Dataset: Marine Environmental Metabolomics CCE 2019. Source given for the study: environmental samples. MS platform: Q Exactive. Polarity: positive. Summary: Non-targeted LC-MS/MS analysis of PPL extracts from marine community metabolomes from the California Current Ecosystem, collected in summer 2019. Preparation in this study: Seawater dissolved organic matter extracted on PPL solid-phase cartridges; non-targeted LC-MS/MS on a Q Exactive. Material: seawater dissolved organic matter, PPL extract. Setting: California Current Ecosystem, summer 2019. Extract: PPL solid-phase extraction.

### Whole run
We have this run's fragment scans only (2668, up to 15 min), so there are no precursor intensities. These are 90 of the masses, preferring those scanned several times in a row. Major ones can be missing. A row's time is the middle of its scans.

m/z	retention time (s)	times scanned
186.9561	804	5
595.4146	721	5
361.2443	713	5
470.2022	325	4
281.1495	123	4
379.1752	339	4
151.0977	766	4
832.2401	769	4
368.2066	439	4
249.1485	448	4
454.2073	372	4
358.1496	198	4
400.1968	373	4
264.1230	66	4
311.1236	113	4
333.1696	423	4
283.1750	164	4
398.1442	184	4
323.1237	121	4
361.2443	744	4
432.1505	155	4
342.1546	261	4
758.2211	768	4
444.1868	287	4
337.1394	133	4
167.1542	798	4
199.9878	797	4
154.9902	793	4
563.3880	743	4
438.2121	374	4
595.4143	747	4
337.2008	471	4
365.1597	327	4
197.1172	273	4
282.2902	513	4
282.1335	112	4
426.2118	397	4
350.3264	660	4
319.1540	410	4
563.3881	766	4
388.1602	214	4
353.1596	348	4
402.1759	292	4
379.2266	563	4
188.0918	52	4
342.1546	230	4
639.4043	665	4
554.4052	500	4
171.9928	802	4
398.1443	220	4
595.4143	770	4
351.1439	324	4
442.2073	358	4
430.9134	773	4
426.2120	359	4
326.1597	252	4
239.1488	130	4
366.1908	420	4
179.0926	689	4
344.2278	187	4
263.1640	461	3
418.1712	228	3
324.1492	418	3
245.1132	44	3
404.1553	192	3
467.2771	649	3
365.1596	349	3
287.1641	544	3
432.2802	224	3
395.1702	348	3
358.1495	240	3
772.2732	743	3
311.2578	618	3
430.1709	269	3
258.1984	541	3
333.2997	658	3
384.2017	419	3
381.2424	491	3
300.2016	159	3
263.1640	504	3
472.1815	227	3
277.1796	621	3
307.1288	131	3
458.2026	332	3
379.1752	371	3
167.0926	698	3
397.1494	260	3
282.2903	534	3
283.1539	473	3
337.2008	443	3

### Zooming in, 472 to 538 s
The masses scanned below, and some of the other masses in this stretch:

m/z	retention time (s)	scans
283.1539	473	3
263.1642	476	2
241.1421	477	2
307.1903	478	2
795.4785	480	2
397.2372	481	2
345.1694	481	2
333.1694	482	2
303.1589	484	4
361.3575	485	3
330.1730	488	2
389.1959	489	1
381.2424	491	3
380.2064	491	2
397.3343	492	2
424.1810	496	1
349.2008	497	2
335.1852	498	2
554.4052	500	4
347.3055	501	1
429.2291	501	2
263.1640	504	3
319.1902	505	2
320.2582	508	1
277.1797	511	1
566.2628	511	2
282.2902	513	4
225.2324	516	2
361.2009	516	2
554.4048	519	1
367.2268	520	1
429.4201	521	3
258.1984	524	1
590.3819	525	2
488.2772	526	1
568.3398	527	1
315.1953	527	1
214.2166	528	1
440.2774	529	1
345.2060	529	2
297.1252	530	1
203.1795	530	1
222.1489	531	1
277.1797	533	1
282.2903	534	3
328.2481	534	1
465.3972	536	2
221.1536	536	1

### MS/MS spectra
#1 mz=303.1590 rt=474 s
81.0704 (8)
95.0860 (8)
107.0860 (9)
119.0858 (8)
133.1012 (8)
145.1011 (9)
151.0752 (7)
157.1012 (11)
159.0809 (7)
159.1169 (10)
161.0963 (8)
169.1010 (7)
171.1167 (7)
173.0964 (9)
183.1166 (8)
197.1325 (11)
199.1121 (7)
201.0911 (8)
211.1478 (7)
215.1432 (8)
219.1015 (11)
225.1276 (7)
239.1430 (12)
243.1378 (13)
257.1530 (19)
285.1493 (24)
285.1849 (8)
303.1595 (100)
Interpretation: Composition C18H23O4+; not identified further.
Fragment ions:
m/z 81.0704 C6H9+
m/z 95.0860 C7H11+
m/z 107.0860 C8H11+
m/z 119.0858 C9H11+
m/z 151.0752 C9H11O2+
m/z 157.1012 C12H13+
m/z 159.0809 C11H11O+
m/z 159.1169 C12H15+
m/z 161.0963 C11H13O+
m/z 169.1010 C13H13+
m/z 171.1167 C13H15+
m/z 173.0964 C12H13O+
m/z 183.1166 C14H15+
m/z 197.1325 C15H17+
m/z 199.1121 C14H15O+
m/z 201.0911 C13H13O2+
m/z 211.1478 C16H19+
m/z 215.1432 C15H19O+
m/z 219.1015 C13H15O3+
m/z 225.1276 C16H17O+
m/z 239.1430 C17H19O+
m/z 243.1378 C16H19O2+
m/z 285.1493 C18H21O3+
m/z 303.1595 precursor

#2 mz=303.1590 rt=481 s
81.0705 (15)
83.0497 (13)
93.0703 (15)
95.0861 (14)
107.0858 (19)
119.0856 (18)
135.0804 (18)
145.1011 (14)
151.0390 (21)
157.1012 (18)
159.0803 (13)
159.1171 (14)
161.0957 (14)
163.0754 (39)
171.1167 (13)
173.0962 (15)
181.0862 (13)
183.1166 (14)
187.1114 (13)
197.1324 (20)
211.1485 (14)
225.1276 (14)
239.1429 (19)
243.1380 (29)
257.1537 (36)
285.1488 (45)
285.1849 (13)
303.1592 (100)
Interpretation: Composition C18H23O4+; not identified further.
Fragment ions:
m/z 81.0705 C6H9+
m/z 83.0497 C5H7O+
m/z 93.0703 C7H9+
m/z 95.0861 C7H11+
m/z 107.0858 C8H11+
m/z 119.0856 C9H11+
m/z 135.0804 C9H11O+
m/z 151.0390 C8H7O3+
m/z 157.1012 C12H13+
m/z 159.0803 C11H11O+
m/z 159.1171 C12H15+
m/z 161.0957 C11H13O+
m/z 163.0754 C10H11O2+
m/z 171.1167 C13H15+
m/z 173.0962 C12H13O+
m/z 181.0862 C10H13O3+
m/z 183.1166 C14H15+
m/z 187.1114 C13H15O+
m/z 197.1324 C15H17+
m/z 211.1485 C16H19+
m/z 225.1276 C16H17O+
m/z 239.1429 C17H19O+
m/z 243.1380 C16H19O2+
m/z 257.1537 C17H21O2+
m/z 285.1488 C18H21O3+
m/z 303.1592 precursor

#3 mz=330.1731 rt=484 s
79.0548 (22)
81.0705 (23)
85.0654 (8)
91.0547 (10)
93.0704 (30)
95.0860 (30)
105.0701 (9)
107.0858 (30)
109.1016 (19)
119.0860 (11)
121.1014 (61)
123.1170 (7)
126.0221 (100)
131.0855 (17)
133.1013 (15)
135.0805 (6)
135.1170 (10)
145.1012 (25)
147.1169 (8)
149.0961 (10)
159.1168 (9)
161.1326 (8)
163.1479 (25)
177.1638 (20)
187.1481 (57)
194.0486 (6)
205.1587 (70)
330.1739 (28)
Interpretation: Composition C16H28NO4S+; not identified further. Class: Fatty Acyls.
Fragment ions:
m/z 79.0548 C6H7+
m/z 81.0705 C6H9+
m/z 85.0654 C5H9O+
m/z 91.0547 C7H7+
m/z 93.0704 C7H9+
m/z 95.0860 C7H11+
m/z 105.0701 C8H9+
m/z 107.0858 C8H11+
m/z 109.1016 C8H13+
m/z 119.0860 C9H11+
m/z 123.1170 C9H15+
m/z 126.0221 C2H8NO3S+
m/z 131.0855 C10H11+
m/z 135.0805 C9H11O+
m/z 135.1170 C10H15+
m/z 147.1169 C11H15+
m/z 149.0961 C10H13O+
m/z 159.1168 C12H15+
m/z 161.1326 C12H17+
m/z 163.1479 C12H19+
m/z 177.1638 C13H21+
m/z 187.1481 C14H19+
m/z 194.0486 C6H12NO4S+
m/z 205.1587 C14H21O+
m/z 330.1739 precursor

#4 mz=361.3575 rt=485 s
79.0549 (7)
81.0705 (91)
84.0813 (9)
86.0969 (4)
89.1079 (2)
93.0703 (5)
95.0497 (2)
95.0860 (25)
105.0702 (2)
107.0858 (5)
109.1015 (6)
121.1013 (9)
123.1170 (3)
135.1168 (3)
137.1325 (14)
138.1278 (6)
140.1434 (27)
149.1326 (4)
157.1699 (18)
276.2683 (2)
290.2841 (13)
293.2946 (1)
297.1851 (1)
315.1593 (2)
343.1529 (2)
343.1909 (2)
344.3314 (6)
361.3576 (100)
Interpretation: Composition C24H45N2+; not identified further.
Fragment ions:
m/z 79.0549 C6H7+
m/z 81.0705 C6H9+
m/z 84.0813 C5H10N+
m/z 86.0969 C5H12N+
m/z 93.0703 C7H9+
m/z 95.0860 C7H11+
m/z 107.0858 C8H11+
m/z 109.1015 C8H13+
m/z 137.1325 C10H17+
m/z 138.1278 C9H16N+
m/z 140.1434 C9H18N+
m/z 149.1326 C11H17+
m/z 157.1699 C9H21N2+
m/z 290.2841 C20H36N+
m/z 344.3314 C24H42N+
m/z 361.3576 precursor

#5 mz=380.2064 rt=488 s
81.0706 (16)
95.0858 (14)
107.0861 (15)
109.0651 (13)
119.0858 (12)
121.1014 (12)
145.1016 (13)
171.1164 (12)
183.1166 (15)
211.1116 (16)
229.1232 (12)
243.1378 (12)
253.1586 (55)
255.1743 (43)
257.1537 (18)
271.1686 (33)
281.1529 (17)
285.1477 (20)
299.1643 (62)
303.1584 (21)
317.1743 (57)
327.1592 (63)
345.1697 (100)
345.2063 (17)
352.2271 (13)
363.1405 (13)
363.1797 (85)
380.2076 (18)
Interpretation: Ion C20H30NO6+, likely [M+NH4]+ of C20H26O6; structure open.
Fragment ions:
m/z 81.0706 C6H9+
m/z 95.0858 C7H11+
m/z 107.0861 C8H11+
m/z 109.0651 C7H9O+
m/z 119.0858 C9H11+
m/z 171.1164 C13H15+
m/z 183.1166 C14H15+
m/z 229.1232 C15H17O2+
m/z 243.1378 C16H19O2+
m/z 253.1586 C18H21O+
m/z 255.1743 C18H23O+
m/z 257.1537 C17H21O2+
m/z 299.1643 C19H23O3+
m/z 327.1592 C20H23O4+
m/z 345.1697 C20H25O5+
m/z 380.2076 precursor

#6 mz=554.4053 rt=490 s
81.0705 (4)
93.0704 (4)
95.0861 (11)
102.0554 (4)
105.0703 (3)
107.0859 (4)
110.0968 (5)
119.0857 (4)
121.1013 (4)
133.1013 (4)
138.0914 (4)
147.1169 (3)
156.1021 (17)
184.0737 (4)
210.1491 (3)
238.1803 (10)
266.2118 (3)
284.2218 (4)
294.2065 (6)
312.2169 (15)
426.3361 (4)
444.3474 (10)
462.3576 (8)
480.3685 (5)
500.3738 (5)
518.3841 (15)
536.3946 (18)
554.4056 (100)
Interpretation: Ion C31H56NO7+, likely [M+H]+ of C31H55NO7; structure open.
Fragment ions:
m/z 81.0705 C6H9+
m/z 93.0704 C7H9+
m/z 95.0861 C7H11+
m/z 102.0554 C4H8NO2+
m/z 105.0703 C8H9+
m/z 107.0859 C8H11+
m/z 110.0968 C7H12N+
m/z 119.0857 C9H11+
m/z 138.0914 C8H12NO+
m/z 147.1169 C11H15+
m/z 156.1021 C8H14NO2+
m/z 210.1491 C12H20NO2+
m/z 238.1803 C14H24NO2+
m/z 266.2118 C16H28NO2+
m/z 294.2065 C17H28NO3+
m/z 312.2169 C17H30NO4+
m/z 444.3474 C28H46NO3+
m/z 462.3576 C28H48NO4+
m/z 480.3685 C28H50NO5+
m/z 500.3738 C31H50NO4+
m/z 518.3841 C31H52NO5+
m/z 536.3946 C31H54NO6+
m/z 554.4056 precursor

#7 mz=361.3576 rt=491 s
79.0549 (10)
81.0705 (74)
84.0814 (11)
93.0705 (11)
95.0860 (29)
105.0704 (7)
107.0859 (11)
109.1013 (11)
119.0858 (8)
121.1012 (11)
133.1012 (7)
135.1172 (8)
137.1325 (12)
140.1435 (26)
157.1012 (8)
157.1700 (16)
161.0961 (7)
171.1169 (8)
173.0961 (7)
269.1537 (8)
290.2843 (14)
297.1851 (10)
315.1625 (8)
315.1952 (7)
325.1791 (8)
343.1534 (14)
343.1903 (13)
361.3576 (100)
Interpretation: Composition C24H45N2+; not identified further.
Fragment ions:
m/z 79.0549 C6H7+
m/z 81.0705 C6H9+
m/z 84.0814 C5H10N+
m/z 93.0705 C7H9+
m/z 95.0860 C7H11+
m/z 105.0704 C8H9+
m/z 107.0859 C8H11+
m/z 109.1013 C8H13+
m/z 119.0858 C9H11+
m/z 135.1172 C10H15+
m/z 137.1325 C10H17+
m/z 140.1435 C9H18N+
m/z 157.1012 C12H13+
m/z 157.1700 C9H21N2+
m/z 171.1169 C13H15+
m/z 290.2843 C20H36N+
m/z 361.3576 precursor

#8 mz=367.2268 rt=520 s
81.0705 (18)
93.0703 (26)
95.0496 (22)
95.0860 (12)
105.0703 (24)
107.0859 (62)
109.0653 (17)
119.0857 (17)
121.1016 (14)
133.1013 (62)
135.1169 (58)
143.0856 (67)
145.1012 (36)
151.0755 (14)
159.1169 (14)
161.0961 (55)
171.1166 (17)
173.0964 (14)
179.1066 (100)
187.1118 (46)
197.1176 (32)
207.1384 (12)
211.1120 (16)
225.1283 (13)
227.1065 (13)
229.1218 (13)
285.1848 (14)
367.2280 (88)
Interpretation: Composition C24H31O3+; not identified further.
Fragment ions:
m/z 81.0705 C6H9+
m/z 93.0703 C7H9+
m/z 95.0496 C6H7O+
m/z 95.0860 C7H11+
m/z 105.0703 C8H9+
m/z 107.0859 C8H11+
m/z 109.0653 C7H9O+
m/z 119.0857 C9H11+
m/z 135.1169 C10H15+
m/z 143.0856 C11H11+
m/z 151.0755 C9H11O2+
m/z 159.1169 C12H15+
m/z 161.0961 C11H13O+
m/z 171.1166 C13H15+
m/z 173.0964 C12H13O+
m/z 179.1066 C11H15O2+
m/z 187.1118 C13H15O+
m/z 197.1176 C11H17O3+
m/z 207.1384 C13H19O2+
m/z 211.1120 C15H15O+
m/z 225.1283 C16H17O+
m/z 227.1065 C15H15O2+
m/z 285.1848 C19H25O2+
m/z 367.2280 precursor

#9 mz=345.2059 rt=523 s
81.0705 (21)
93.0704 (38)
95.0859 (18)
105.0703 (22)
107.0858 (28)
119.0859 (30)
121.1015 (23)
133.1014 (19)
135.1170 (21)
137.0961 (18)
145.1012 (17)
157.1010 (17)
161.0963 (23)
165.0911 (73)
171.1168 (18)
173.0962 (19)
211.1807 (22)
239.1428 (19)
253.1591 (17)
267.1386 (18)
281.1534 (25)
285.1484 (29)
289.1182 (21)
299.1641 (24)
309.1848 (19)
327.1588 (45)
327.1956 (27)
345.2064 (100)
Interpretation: Composition C21H29O4+; not identified further.
Fragment ions:
m/z 81.0705 C6H9+
m/z 93.0704 C7H9+
m/z 95.0859 C7H11+
m/z 105.0703 C8H9+
m/z 107.0858 C8H11+
m/z 119.0859 C9H11+
m/z 135.1170 C10H15+
m/z 137.0961 C9H13O+
m/z 157.1010 C12H13+
m/z 161.0963 C11H13O+
m/z 165.0911 C10H13O2+
m/z 171.1168 C13H15+
m/z 173.0962 C12H13O+
m/z 239.1428 C17H19O+
m/z 253.1591 C18H21O+
m/z 267.1386 C18H19O2+
m/z 285.1484 C18H21O3+
m/z 299.1641 C19H23O3+
m/z 309.1848 C21H25O2+
m/z 327.1956 C21H27O3+
m/z 345.2064 precursor

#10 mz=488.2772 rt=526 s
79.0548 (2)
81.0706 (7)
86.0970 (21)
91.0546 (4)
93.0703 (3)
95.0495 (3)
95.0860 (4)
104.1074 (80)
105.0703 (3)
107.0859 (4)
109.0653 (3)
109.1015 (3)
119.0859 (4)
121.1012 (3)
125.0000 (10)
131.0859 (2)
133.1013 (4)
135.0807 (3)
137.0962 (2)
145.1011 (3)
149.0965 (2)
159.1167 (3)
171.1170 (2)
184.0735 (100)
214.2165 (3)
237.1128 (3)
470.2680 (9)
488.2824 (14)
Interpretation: LPC 16:4, C24H42NO7P, [M+H]+; lysophosphatidylcholine by its class-specific fragments.
Fragment ions:
m/z 81.0706 C6H9+
m/z 86.0970 C5H12N+
m/z 104.1074 C5H14NO+
m/z 107.0859 C8H11+
m/z 125.0000 C2H6O4P+
m/z 184.0735 C5H15NO4P+
m/z 470.2680 C24H41NO6P+
m/z 488.2824 precursor

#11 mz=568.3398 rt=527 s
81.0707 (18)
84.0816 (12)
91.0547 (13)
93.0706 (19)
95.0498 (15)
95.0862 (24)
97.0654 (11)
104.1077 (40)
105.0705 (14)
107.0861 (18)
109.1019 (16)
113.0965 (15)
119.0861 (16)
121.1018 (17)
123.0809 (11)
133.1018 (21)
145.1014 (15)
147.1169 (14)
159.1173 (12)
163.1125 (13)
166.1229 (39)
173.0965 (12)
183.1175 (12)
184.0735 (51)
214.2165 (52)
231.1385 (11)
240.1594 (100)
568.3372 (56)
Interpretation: Fragments are those of a lysophosphatidylcholine. Mass fits LPC 22:6, C30H50NO7P, as [M+H]+.
Fragment ions:
m/z 81.0707 C6H9+
m/z 84.0816 C5H10N+
m/z 91.0547 C7H7+
m/z 93.0706 C7H9+
m/z 95.0498 C6H7O+
m/z 95.0862 C7H11+
m/z 97.0654 C6H9O+
m/z 104.1077 C5H14NO+
m/z 105.0705 C8H9+
m/z 107.0861 C8H11+
m/z 109.1019 C8H13+
m/z 113.0965 C7H13O+
m/z 119.0861 C9H11+
m/z 123.0809 C8H11O+
m/z 147.1169 C11H15+
m/z 159.1173 C12H15+
m/z 163.1125 C11H15O+
m/z 166.1229 C10H16NO+
m/z 173.0965 C12H13O+
m/z 183.1175 C14H15+
m/z 184.0735 C5H15NO4P+
m/z 214.2165 C13H28NO+
m/z 231.1385 C15H19O2+
m/z 240.1594 C13H22NO3+
m/z 568.3372 precursor

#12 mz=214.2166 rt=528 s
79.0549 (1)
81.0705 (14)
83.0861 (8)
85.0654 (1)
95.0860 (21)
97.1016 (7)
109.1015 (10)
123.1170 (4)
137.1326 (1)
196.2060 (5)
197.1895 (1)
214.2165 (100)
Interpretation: Composition C13H28NO+; not identified further.
Fragment ions:
m/z 79.0549 C6H7+
m/z 81.0705 C6H9+
m/z 83.0861 C6H11+
m/z 95.0860 C7H11+
m/z 97.1016 C7H13+
m/z 109.1015 C8H13+
m/z 137.1326 C10H17+
m/z 196.2060 C13H26N+
m/z 214.2165 precursor

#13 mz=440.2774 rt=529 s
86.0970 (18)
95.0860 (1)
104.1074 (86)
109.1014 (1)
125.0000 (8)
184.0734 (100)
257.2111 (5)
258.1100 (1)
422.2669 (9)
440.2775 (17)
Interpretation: [M+H]+ of LPC 12:0, C20H42NO7P (rule-based lipid annotation). The spectrum gives chain length, not branching or attachment site.
Fragment ions:
m/z 86.0970 C5H12N+
m/z 104.1074 C5H14NO+
m/z 125.0000 C2H6O4P+
m/z 184.0734 C5H15NO4P+
m/z 257.2111 C15H29O3+
m/z 422.2669 C20H41NO6P+
m/z 440.2775 precursor

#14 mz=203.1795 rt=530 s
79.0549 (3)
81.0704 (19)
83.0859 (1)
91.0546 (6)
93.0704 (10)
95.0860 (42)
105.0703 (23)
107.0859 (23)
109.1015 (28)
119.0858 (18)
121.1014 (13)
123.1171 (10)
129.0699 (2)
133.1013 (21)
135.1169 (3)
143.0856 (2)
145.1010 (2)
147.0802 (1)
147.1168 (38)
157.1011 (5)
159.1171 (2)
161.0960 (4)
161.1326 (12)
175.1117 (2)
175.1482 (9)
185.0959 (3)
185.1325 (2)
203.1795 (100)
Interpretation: Composition C15H23+; not identified further.
Fragment ions:
m/z 79.0549 C6H7+
m/z 81.0704 C6H9+
m/z 91.0546 C7H7+
m/z 93.0704 C7H9+
m/z 95.0860 C7H11+
m/z 105.0703 C8H9+
m/z 107.0859 C8H11+
m/z 109.1015 C8H13+
m/z 119.0858 C9H11+
m/z 123.1171 C9H15+
m/z 135.1169 C10H15+
m/z 147.1168 C11H15+
m/z 159.1171 C12H15+
m/z 161.1326 C12H17+
m/z 175.1482 C13H19+
m/z 203.1795 precursor

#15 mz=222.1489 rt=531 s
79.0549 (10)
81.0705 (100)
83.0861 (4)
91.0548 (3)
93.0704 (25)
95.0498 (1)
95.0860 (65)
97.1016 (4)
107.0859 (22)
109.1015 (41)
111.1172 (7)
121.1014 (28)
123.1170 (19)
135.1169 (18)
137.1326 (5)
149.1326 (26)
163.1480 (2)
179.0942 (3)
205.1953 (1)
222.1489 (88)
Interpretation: Composition C13H20NO2+; not identified further.
Fragment ions:
m/z 79.0549 C6H7+
m/z 81.0705 C6H9+
m/z 93.0704 C7H9+
m/z 95.0860 C7H11+
m/z 97.1016 C7H13+
m/z 107.0859 C8H11+
m/z 109.1015 C8H13+
m/z 111.1172 C8H15+
m/z 123.1170 C9H15+
m/z 135.1169 C10H15+
m/z 137.1326 C10H17+
m/z 149.1326 C11H17+
m/z 222.1489 precursor

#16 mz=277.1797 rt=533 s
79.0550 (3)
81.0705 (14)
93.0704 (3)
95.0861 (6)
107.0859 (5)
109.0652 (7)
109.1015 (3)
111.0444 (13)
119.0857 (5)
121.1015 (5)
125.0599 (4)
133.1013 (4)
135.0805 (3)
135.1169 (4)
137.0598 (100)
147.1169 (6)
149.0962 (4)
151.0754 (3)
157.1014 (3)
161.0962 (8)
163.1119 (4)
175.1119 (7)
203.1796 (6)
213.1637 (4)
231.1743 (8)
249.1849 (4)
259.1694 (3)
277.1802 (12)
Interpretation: Composition C17H25O3+; not identified further.
Fragment ions:
m/z 81.0705 C6H9+
m/z 95.0861 C7H11+
m/z 107.0859 C8H11+
m/z 109.0652 C7H9O+
m/z 111.0444 C6H7O2+
m/z 119.0857 C9H11+
m/z 135.1169 C10H15+
m/z 137.0598 C8H9O2+
m/z 147.1169 C11H15+
m/z 161.0962 C11H13O+
m/z 175.1119 C12H15O+
m/z 203.1796 C15H23+
m/z 231.1743 C16H23O+
m/z 249.1849 C16H25O2+
m/z 277.1802 precursor

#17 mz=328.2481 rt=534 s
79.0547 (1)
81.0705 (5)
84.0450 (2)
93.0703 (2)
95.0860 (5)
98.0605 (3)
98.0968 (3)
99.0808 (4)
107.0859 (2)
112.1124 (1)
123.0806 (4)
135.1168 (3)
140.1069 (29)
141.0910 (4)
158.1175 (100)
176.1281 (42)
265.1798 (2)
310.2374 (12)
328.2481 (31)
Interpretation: [M+H]+ of C18H33NO4; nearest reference CC(C)CC1NC(=O)CCCCCCCC(C)OC(=O)CC1O, or a close isomer.
Fragment ions:
m/z 107.0859 C8H11+
m/z 112.1124 C7H14N+
m/z 123.0806 C8H11O+
m/z 135.1168 C10H15+
m/z 140.1069 C8H14NO+
m/z 158.1175 C8H16NO2+
m/z 176.1281 C8H18NO3+
m/z 328.2481 precursor

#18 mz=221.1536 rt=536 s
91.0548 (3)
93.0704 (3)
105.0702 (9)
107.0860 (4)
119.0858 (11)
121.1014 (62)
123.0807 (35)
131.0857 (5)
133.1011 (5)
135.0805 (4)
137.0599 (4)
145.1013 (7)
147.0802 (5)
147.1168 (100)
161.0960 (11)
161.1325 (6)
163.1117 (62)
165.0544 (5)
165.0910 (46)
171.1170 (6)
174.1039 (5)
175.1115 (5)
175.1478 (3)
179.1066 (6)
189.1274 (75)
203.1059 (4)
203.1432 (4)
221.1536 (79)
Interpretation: Composition C14H21O2+; not identified further.
Fragment ions:
m/z 105.0702 C8H9+
m/z 119.0858 C9H11+
m/z 123.0807 C8H11O+
m/z 131.0857 C10H11+
m/z 135.0805 C9H11O+
m/z 147.0802 C10H11O+
m/z 147.1168 C11H15+
m/z 161.0960 C11H13O+
m/z 161.1325 C12H17+
m/z 163.1117 C11H15O+
m/z 165.0910 C10H13O2+
m/z 171.1170 C13H15+
m/z 175.1115 C12H15O+
m/z 179.1066 C11H15O2+
m/z 189.1274 C13H17O+
m/z 203.1432 C14H19O+
m/z 221.1536 precursor

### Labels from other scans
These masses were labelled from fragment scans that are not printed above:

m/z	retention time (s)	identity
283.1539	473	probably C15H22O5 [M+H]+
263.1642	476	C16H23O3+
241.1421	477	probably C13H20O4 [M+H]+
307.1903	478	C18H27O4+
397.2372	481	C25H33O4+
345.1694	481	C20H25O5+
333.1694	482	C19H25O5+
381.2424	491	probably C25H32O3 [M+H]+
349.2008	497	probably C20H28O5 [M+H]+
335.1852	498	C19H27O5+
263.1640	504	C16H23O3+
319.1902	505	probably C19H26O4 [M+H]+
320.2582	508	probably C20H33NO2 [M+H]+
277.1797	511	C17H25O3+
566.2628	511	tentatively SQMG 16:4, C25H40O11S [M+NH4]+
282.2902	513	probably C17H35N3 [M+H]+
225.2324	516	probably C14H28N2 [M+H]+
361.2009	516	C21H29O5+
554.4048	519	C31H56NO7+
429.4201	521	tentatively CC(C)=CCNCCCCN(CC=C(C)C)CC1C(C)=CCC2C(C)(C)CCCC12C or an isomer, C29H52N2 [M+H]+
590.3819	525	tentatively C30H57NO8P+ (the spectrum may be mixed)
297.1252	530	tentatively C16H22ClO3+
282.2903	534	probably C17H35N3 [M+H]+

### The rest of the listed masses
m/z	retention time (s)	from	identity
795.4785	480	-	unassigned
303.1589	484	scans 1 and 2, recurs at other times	C18H23O4+ (perhaps background, or a peak's tail)
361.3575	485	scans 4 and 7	C24H45N2+
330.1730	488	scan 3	C16H28NO4S+
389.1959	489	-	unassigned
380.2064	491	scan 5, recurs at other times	probably C20H26O6 [M+NH4]+ (perhaps background, or a peak's tail)
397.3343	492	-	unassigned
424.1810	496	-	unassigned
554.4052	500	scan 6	probably C31H55NO7 [M+H]+
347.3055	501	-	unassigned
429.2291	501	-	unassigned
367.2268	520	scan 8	C24H31O3+
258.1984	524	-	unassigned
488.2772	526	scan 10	LPC 16:4, C24H42NO7P [M+H]+
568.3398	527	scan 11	LPC 22:6, C30H50NO7P [M+H]+
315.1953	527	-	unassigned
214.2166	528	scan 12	C13H28NO+
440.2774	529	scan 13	LPC 12:0, C20H42NO7P [M+H]+
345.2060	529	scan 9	C21H29O4+
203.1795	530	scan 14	C15H23+
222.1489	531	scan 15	C13H20NO2+
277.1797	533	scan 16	C17H25O3+
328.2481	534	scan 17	tentatively CC(C)CC1NC(=O)CCCCCCCC(C)OC(=O)CC1O or an isomer, C18H33NO4 [M+H]+
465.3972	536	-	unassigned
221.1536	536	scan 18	C14H21O2+